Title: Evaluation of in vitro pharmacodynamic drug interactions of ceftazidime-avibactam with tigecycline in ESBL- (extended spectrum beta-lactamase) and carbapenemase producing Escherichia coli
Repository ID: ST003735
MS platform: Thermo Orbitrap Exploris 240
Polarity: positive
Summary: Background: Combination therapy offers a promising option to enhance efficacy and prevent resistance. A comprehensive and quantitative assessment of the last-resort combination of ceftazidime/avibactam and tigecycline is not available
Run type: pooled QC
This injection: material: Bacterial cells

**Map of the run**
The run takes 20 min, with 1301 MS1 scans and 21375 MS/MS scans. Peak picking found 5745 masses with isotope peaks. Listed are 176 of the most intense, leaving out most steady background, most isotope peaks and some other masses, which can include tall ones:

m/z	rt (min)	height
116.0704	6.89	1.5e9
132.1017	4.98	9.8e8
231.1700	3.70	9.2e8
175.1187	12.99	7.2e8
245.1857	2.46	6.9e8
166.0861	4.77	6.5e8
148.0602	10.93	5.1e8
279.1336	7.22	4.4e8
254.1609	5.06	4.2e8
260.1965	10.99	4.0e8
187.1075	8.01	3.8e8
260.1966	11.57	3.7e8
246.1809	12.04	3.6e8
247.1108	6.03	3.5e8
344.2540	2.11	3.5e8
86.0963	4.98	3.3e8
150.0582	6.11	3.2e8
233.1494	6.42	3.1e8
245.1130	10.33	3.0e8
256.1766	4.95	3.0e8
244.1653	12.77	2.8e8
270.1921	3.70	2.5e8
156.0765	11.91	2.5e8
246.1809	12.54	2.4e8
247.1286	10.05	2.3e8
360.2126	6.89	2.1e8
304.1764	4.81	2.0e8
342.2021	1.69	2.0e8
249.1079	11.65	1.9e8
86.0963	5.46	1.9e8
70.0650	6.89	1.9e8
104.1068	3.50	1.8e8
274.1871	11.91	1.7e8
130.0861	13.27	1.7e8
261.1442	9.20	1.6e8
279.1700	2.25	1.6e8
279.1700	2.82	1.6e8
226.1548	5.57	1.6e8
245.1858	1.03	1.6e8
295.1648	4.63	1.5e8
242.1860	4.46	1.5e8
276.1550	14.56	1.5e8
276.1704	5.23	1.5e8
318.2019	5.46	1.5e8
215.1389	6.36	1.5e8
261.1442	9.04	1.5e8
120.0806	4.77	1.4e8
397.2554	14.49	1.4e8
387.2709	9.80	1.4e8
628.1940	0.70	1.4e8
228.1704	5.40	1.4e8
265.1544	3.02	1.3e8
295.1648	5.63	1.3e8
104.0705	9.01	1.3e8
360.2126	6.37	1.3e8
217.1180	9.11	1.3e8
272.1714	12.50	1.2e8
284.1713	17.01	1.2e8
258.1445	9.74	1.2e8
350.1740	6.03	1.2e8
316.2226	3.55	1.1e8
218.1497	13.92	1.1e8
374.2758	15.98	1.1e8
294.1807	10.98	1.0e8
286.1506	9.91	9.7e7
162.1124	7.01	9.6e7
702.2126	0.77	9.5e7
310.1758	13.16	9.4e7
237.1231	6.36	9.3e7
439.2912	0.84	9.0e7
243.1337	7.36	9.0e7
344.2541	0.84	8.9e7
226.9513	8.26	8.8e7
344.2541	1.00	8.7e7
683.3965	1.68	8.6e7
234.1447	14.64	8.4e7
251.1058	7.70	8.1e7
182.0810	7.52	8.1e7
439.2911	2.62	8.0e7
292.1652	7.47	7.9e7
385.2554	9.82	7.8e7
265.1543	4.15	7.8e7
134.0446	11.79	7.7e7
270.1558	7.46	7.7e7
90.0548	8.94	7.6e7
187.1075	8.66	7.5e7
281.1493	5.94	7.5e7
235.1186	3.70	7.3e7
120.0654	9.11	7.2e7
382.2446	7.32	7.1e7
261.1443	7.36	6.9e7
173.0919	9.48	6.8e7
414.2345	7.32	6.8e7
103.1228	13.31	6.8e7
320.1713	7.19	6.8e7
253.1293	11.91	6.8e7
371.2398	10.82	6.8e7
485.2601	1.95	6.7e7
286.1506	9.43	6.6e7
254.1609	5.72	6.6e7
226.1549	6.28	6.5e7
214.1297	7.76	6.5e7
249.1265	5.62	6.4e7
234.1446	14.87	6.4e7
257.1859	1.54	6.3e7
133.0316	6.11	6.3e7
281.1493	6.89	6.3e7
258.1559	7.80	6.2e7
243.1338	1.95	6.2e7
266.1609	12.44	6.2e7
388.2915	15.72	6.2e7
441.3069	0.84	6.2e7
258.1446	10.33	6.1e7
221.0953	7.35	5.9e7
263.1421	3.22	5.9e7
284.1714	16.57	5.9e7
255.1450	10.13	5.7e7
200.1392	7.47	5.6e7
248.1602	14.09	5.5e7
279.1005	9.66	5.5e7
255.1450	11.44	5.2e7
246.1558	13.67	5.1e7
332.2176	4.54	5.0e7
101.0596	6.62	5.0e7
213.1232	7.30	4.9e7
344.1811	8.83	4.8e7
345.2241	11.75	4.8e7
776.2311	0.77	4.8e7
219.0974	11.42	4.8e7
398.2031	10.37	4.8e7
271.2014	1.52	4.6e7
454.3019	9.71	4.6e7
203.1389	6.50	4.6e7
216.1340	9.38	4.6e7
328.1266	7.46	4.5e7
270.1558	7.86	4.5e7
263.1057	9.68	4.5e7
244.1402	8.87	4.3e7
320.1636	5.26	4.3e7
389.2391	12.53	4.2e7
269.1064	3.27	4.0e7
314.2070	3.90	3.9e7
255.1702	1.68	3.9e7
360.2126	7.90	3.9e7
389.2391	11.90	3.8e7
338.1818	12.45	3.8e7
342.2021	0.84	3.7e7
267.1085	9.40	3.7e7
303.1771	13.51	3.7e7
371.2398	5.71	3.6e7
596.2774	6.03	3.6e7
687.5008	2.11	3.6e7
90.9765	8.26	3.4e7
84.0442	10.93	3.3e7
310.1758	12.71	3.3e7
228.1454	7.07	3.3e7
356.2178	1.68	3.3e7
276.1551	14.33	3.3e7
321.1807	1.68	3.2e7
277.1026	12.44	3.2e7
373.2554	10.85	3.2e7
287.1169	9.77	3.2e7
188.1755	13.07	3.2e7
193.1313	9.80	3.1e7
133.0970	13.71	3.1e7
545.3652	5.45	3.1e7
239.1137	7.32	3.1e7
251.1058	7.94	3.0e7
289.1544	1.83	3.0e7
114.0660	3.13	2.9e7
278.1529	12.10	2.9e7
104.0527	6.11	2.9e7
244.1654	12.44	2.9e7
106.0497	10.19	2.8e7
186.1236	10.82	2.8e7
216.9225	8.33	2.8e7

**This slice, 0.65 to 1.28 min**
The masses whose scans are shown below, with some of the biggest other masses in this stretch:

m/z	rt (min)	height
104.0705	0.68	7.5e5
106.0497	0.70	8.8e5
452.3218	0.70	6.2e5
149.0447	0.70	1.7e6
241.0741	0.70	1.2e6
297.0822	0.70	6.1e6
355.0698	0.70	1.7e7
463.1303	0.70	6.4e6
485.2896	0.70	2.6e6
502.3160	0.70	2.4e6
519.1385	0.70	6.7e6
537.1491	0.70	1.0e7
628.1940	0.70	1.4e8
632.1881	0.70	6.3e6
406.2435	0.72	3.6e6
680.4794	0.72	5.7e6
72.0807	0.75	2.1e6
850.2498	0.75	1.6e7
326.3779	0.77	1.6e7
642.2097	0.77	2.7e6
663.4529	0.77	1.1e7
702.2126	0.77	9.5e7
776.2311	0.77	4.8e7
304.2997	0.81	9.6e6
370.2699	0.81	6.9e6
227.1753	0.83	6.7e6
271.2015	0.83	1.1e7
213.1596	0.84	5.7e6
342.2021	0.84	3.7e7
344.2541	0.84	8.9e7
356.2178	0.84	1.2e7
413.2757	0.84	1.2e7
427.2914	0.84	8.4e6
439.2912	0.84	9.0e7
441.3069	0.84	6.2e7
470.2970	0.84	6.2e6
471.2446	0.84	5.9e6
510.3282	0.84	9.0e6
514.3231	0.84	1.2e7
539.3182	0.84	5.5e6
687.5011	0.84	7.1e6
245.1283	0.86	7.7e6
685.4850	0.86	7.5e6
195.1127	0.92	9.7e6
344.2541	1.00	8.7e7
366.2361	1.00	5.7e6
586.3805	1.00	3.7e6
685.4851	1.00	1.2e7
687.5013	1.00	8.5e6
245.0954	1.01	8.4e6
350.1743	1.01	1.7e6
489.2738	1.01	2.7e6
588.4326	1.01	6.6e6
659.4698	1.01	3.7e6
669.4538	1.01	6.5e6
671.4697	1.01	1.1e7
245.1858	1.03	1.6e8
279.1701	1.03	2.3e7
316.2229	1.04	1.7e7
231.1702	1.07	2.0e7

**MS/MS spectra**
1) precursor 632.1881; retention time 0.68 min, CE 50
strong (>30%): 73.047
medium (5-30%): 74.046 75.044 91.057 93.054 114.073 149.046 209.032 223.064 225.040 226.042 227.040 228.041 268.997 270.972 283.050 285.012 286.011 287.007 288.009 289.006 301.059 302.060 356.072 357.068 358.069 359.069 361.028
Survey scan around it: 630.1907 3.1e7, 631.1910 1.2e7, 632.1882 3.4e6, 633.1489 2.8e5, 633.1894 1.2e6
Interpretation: Fragments with one fitting formula: 149.046 C6H5N4O+, 93.054 C3H9O3+, 75.044 C3H7O2+.

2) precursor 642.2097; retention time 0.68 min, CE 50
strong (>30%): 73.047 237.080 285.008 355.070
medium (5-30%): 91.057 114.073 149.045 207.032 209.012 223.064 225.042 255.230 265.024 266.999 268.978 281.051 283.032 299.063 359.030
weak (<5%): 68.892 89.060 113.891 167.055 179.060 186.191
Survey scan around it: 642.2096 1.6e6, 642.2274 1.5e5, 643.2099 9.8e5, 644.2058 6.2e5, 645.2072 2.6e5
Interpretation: Reads as siloxane background ion.

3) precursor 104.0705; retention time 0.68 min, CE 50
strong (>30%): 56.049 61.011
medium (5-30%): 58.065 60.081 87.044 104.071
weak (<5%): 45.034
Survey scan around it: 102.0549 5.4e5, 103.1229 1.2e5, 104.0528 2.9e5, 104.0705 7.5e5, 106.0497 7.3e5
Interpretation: C4H10NO2+; most likely C4H9NO2 as [M+H]+. No structure assigned.
Fragment ions: 45.034: C2H5O+ loss of C2H5NO; 56.049: C3H6N+ loss of CH4O2; 58.065: C3H8N+ loss of CH2O2; 60.081: C3H10N+ loss of CO2; 87.044: C4H7O2+ loss of NH3; 104.071: precursor
Structure candidates for C4H9NO2 [M+H]+, most likely first: 11% (3-aminooxetan-3-yl)methanol, NC1(CO)COC1; 89% something else

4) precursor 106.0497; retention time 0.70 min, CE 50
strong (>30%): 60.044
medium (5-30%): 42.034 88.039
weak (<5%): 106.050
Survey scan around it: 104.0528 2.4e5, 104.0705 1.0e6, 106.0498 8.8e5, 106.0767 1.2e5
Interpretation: Tentatively SERINE, NC(CO)C(=O)O or a related isomer (C3H7NO3, [M+H]+).
Fragment ions: 42.034: C2H4N+ loss of CH2O2 + H2O; 60.044: C2H6NO+ loss of CH2O2; 88.039: C3H6NO2+ loss of H2O; 106.050: precursor
Structure candidates for C3H7NO3 [M+H]+, most likely first: 42% SERINE, NC(CO)C(=O)O; 58% something else

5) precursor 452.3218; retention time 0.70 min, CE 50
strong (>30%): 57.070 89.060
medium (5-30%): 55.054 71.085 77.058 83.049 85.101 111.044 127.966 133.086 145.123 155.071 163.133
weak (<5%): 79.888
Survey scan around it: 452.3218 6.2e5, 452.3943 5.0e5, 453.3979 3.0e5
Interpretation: Likely Bis[2-(2-butoxyethoxy)ethyl] hexandioate, CCCCOCCOCCOC(=O)CCCCC(=O)OCCOCCOCCCC or a close isomer (C22H42O8, [M+NH4]+).
Fragment ions: 55.054: C4H7+; 57.070: C4H9+; 71.085: C5H11+; 83.049: C5H7O+; 85.101: C6H13+; 89.060: C4H9O2+; 111.044: C6H7O2+; 133.086: C6H13O3+; 145.123: C8H17O2+; 155.071: C8H11O3+; 163.133: C8H19O3+
Structure candidates for C22H42O8 [M+NH4]+, most likely first: 39% Bis[2-(2-butoxyethoxy)ethyl] hexandioate, CCCCOCCOCCOC(=O)CCCCC(=O)OCCOCCOCCCC; 61% something else

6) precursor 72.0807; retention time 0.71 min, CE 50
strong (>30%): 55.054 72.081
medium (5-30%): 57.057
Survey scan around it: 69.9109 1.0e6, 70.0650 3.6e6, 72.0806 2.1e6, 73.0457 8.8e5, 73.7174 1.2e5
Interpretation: Composition C4H10N+; not identified further. Possibly formed in the source.
Fragment ions: 55.054: C4H7+ loss of NH3; 72.081: precursor

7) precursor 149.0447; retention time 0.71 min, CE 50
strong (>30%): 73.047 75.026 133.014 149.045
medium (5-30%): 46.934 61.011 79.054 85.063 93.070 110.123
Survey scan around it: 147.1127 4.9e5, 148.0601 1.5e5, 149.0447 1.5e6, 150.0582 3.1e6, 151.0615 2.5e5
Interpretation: Best ion formula, uncertain: C5H9O5+. Possibly formed in the source. Much of the strong signal is not assigned to this ion.

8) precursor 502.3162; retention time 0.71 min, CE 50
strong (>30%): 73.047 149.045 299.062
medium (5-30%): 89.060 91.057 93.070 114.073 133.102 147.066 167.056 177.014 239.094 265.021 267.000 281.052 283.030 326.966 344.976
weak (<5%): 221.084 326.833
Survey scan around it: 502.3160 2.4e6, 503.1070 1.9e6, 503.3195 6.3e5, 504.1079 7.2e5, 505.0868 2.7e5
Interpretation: Fragments with one fitting formula: 167.056 C6H7N4O2+, 93.070 C7H9+, 89.060 C4H9O2+.

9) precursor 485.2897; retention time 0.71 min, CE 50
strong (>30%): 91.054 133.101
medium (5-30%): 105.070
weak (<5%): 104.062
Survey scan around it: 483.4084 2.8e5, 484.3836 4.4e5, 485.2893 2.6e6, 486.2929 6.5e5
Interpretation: [M+H]+ of C29H40O6, probably CCCc1ccc(C2OC(C(O)CO)C3OC(c4ccc(CCC)cc4)OC(CCC)C3O2)cc1.
Fragment ions: 91.054: C7H7+ benzyl/tropylium; 105.070: C8H9+; 133.101: C10H13+
Structure candidates for C29H40O6 [M+H]+, most likely first: 87% CCCc1ccc(C2OC(C(O)CO)C3OC(c4ccc(CCC)cc4)OC(CCC)C3O2)cc1; 13% something else

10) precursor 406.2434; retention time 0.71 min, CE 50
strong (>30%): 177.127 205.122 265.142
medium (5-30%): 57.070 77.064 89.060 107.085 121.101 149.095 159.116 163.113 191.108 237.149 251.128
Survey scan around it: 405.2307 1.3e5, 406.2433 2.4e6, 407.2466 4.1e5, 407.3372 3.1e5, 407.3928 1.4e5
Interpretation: C19H36NO8+; most likely C19H32O8 as [M+NH4]+. No structure assigned.
Fragment ions: 57.070: C4H9+; 89.060: C4H9O2+; 107.085: C8H11+; 121.101: C9H13+; 149.095: C10H13O+; 159.116: C12H15+; 177.127: C12H17O+; 205.122: C13H17O2+

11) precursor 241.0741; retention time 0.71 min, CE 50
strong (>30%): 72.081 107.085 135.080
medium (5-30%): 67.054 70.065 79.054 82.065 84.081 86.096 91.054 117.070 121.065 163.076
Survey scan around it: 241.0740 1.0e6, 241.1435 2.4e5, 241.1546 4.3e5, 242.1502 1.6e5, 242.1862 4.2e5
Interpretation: Ranked ion formulas (unconfirmed): C11H14ClN2O2+ 0.32. Fragments with one fitting formula: 135.080 C9H11O+, 121.065 C8H9O+, 117.070 C9H9+, 107.085 C8H11+, 91.054 C7H7+, 86.096 C5H12N+, 84.081 C5H10N+, 82.065 C5H8N+, 79.054 C6H7+, 72.081 C4H10N+, 70.065 C4H8N+, 67.054 C5H7+. Often a marker: 91.054 (benzyl or tropylium), 86.096 (leucine or isoleucine immonium), 70.065 (proline immonium); isomers are possible.

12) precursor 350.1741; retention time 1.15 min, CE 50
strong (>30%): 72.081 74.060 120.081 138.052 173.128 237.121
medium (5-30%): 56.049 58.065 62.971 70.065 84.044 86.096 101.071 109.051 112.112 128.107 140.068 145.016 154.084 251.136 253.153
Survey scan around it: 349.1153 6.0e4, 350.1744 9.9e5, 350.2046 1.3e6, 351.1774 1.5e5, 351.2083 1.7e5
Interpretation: Best ion formula, uncertain: C14H28N3O5S+. The spectrum may be mixed.
Fragment ions: 56.049: C3H6N+; 58.065: C3H8N+; 70.065: C4H8N+; 72.081: C4H10N+; 74.060: C3H8NO+; 84.044: C4H6NO+; 86.096: C5H12N+; 101.071: C4H9N2O+; 112.112: C7H14N+; 120.081: C8H10N+; 128.107: C7H14NO+; 173.128: C8H17N2O2+ loss of C6H11NO3S

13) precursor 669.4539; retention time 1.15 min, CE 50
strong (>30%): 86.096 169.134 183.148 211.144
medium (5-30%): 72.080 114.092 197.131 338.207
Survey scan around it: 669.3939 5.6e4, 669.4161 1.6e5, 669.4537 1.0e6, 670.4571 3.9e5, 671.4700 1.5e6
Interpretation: Best ion formula, uncertain: C33H61N6O8+.
Fragment ions: 72.080: C4H10N+; 86.096: C5H12N+; 114.092: C6H12NO+; 169.134: C9H17N2O+; 183.148: C10H19N2O+; 211.144: C11H19N2O2+; 338.207: C17H28N3O4+

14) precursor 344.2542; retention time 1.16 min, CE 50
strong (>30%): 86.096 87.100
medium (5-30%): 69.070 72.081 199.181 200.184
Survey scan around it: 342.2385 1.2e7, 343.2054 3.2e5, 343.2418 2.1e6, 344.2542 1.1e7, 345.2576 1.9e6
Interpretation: C17H34N3O4+; most likely C17H33N3O4 as [M+H]+. No structure assigned.
Fragment ions: 69.070: C5H9+; 72.081: C4H10N+; 86.096: C5H12N+; 199.181: C11H23N2O+ loss of C6H11NO3
Structure candidates for C17H33N3O4 [M+H]+, most likely first: 8% Ile-Ile-Val, CCC(C)C(N)C(=O)NC(C(=O)NC(C(=O)O)C(C)C)C(C)CC; 7% Leu-Ile-Val, CCC(C)C(NC(=O)C(N)CC(C)C)C(=O)NC(C(=O)O)C(C)C; 6% Ile-Leu-Val, CCC(C)C(N)C(=O)NC(CC(C)C)C(=O)NC(C(=O)O)C(C)C; 4% Leu-Leu-Val, CC(C)CC(N)C(=O)NC(CC(C)C)C(=O)NC(C(=O)O)C(C)C; 75% something else

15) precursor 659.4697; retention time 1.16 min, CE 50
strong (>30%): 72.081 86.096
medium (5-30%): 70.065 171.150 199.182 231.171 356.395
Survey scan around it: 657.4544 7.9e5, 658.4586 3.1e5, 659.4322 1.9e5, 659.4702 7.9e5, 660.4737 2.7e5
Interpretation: Best ion formula, uncertain: C32H63N6O8+.
Fragment ions: 70.065: C4H8N+; 72.081: C4H10N+; 86.096: C5H12N+; 171.150: C9H19N2O+; 231.171: C11H23N2O3+
Structure candidates for C16H31N3O4 [2M+H]+, most likely first: 18% Val-Leu-Val, CC(C)CC(NC(=O)C(N)C(C)C)C(=O)NC(C(=O)O)C(C)C; 8% Val-Val-Ile, CCC(C)C(NC(=O)C(NC(=O)C(N)C(C)C)C(C)C)C(=O)O; 5% Val-Ile-Val, CCC(C)C(NC(=O)C(N)C(C)C)C(=O)NC(C(=O)O)C(C)C; 4% Val-Val-Leu, CC(C)CC(NC(=O)C(NC(=O)C(N)C(C)C)C(C)C)C(=O)O; 65% something else

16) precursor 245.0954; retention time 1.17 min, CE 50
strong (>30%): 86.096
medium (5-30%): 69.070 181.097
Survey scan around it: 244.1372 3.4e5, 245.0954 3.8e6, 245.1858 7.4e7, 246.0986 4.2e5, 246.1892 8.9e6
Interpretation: C10H17N2O3S+; most likely C10H16N2O3S as [M+H]+. No structure assigned. Class: Carboxylic acids and derivatives. The spectrum may be mixed.
Fragment ions: 69.070: C5H9+ loss of C5H8N2O3S; 86.096: C5H12N+ loss of C5H5NO3S; 181.097: C9H13N2O2+ loss of CH4OS
Structure candidates for C10H16N2O3S [M+H]+, most likely first: 15% Cyclo(L-Pro-OMet), C[S+]([O-])CCC1NC(=O)C2CCCN2C1=O; 85% something else

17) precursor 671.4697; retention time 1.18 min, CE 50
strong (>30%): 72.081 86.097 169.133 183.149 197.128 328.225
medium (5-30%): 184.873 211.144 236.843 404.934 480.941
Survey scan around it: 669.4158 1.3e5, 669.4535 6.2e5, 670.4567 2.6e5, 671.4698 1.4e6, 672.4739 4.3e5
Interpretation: Ranked ion formulas (unconfirmed): C33H63N6O8+ 0.38. Fragments with one fitting formula: 169.133 C9H17N2O+, 86.097 C5H12N+, 72.081 C4H10N+. Often a marker: 86.097 (leucine or isoleucine immonium); isomers are possible.

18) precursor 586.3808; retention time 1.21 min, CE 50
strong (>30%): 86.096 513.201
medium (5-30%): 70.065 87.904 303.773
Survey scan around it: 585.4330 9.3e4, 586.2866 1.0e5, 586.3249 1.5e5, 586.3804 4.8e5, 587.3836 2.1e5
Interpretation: Fragments with one fitting formula: 86.096 C5H12N+, 70.065 C4H8N+. Often a marker: 86.096 (leucine or isoleucine immonium), 70.065 (proline immonium); isomers are possible.

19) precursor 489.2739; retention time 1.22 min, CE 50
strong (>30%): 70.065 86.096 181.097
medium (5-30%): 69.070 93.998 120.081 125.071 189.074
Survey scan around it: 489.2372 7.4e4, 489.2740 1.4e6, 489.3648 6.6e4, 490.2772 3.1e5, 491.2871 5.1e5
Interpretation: Ranked ion formulas (unconfirmed): C30H37N2O4+ 0.56. The first would be C30H36N2O4 as [M+H]+. Under C30H37N2O4+: fragments: 181.097 C9H13N2O2+, 125.071 C6H9N2O+, 120.081 C8H10N+, 86.096 C5H12N+, 70.065 C4H8N+, 69.070 C5H9+.

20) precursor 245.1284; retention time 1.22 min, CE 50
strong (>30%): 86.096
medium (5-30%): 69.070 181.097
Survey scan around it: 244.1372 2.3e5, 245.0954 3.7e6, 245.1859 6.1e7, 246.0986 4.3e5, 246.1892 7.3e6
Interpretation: Tentatively cyclo(L-Phe-D-Pro), O=C1NC(Cc2ccccc2)C(=O)N2CCCC12 or a related isomer (C14H16N2O2, [M+H]+). The spectrum may be mixed.
Fragment ions: 69.070: C5H9+ loss of C9H8N2O2; 86.096: C5H12N+ loss of C9H5NO2; 181.097: C9H13N2O2+ loss of C5H4
Structure candidates for C14H16N2O2 [M+H]+, most likely first: 44% cyclo(L-Phe-D-Pro), O=C1NC(Cc2ccccc2)C(=O)N2CCCC12; 56% something else

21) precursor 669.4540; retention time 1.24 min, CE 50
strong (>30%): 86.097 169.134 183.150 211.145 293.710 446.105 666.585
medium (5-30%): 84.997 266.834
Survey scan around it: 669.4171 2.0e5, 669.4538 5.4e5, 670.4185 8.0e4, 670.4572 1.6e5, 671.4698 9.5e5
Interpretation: Best ion formula, uncertain: C33H61N6O8+. This scan alone may not settle the call.

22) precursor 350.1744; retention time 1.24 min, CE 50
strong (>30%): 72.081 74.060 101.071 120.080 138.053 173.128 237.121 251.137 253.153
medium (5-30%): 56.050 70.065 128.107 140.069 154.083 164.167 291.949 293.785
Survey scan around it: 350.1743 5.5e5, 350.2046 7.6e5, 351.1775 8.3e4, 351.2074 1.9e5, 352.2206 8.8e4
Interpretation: Best ion formula, uncertain: C14H28N3O5S+. The spectrum may be mixed.
Fragment ions: 56.050: C3H6N+; 70.065: C4H8N+; 72.081: C4H10N+; 74.060: C3H8NO+; 101.071: C4H9N2O+; 120.080: C8H10N+; 128.107: C7H14NO+; 154.083: C3H12N3O4+ loss of C11H16OS; 173.128: C8H17N2O2+ loss of C6H11NO3S

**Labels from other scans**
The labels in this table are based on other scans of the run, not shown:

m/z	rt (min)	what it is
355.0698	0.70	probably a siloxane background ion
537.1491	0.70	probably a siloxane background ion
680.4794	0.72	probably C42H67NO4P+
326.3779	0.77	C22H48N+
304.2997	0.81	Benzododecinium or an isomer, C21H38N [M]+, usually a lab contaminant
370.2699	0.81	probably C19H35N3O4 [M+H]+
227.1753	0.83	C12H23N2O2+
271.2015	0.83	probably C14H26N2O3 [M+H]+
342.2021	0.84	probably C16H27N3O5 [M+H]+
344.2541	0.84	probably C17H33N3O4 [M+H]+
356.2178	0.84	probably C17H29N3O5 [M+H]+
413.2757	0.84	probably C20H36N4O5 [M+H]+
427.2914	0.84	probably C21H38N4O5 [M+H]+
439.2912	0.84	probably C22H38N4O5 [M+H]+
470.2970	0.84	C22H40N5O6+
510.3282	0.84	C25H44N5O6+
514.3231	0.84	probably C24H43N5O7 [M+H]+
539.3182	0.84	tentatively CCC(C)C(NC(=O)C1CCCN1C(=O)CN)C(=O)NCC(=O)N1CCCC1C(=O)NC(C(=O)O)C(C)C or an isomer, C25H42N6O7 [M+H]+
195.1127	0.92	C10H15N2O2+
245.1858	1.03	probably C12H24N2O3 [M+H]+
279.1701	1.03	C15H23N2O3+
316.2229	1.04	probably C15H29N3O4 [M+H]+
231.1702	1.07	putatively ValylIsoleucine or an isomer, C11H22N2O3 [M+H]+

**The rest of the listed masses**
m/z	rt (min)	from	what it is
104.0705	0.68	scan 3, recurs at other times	probably C4H9NO2 [M+H]+ (perhaps background, or a peak's tail)
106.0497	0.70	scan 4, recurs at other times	tentatively SERINE or an isomer, C3H7NO3 [M+H]+ (perhaps background, or a peak's tail)
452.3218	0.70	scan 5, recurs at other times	likely Bis[2-(2-butoxyethoxy)ethyl] hexandioate or an isomer, C22H42O8 [M+NH4]+, usually a lab contaminant (perhaps background, or a peak's tail)
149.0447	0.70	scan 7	tentatively C5H9O5+ (the spectrum may be mixed)
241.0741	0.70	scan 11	unassigned
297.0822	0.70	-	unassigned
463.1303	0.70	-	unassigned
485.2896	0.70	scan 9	likely CCCc1ccc(C2OC(C(O)CO)C3OC(c4ccc(CCC)cc4)OC(CCC)C3O2)cc1, C29H40O6 [M+H]+
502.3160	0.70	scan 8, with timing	probably [M+NH4]+ of the molecule that gives 485.2896 (C29H40O6)
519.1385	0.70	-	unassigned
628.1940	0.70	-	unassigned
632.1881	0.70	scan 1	unassigned
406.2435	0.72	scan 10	probably C19H32O8 [M+NH4]+
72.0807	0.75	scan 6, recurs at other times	C4H10N+ (perhaps background, or a peak's tail)
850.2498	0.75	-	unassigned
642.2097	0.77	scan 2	probably a siloxane background ion
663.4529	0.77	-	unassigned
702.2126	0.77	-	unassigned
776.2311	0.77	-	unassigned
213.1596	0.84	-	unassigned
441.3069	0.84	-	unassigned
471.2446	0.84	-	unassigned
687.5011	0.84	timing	probably [2M+H]+ of the molecule that gives 344.2541 (C17H33N3O4)
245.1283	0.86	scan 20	tentatively cyclo(L-Phe-D-Pro) or an isomer, C14H16N2O2 [M+H]+ (the spectrum may be mixed)
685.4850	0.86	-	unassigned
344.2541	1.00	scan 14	probably C17H33N3O4 [M+H]+
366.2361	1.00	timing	probably [M+Na]+ of the molecule that gives 344.2541 (C17H33N3O4)
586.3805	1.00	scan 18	unassigned
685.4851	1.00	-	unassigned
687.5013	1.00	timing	probably [2M+H]+ of the molecule that gives 344.2541 (C17H33N3O4)
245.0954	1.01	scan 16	probably C10H16N2O3S [M+H]+ (the spectrum may be mixed)
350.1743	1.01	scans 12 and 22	tentatively C14H28N3O5S+ (the spectrum may be mixed)
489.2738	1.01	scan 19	unassigned
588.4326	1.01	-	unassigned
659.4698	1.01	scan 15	tentatively C32H63N6O8+
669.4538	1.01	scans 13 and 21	tentatively C33H61N6O8+
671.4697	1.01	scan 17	unassigned

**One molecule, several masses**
- At 0.70 min, 2 masses probably come from one molecule, likely CCCc1ccc(C2OC(C(O)CO)C3OC(c4ccc(CCC)cc4)OC(CCC)C3O2)cc1 (C29H40O6): 485.2896 [M+H]+ and 502.3160 [M+NH4]+.
- At 0.84 min, 2 masses probably come from one molecule, C17H33N3O4: 344.2541 [M+H]+ and 687.5011 [2M+H]+.
- At 1.00 min, 3 masses probably come from one molecule, C17H33N3O4: 344.2541 [M+H]+, 366.2361 [M+Na]+ and 687.5013 [2M+H]+.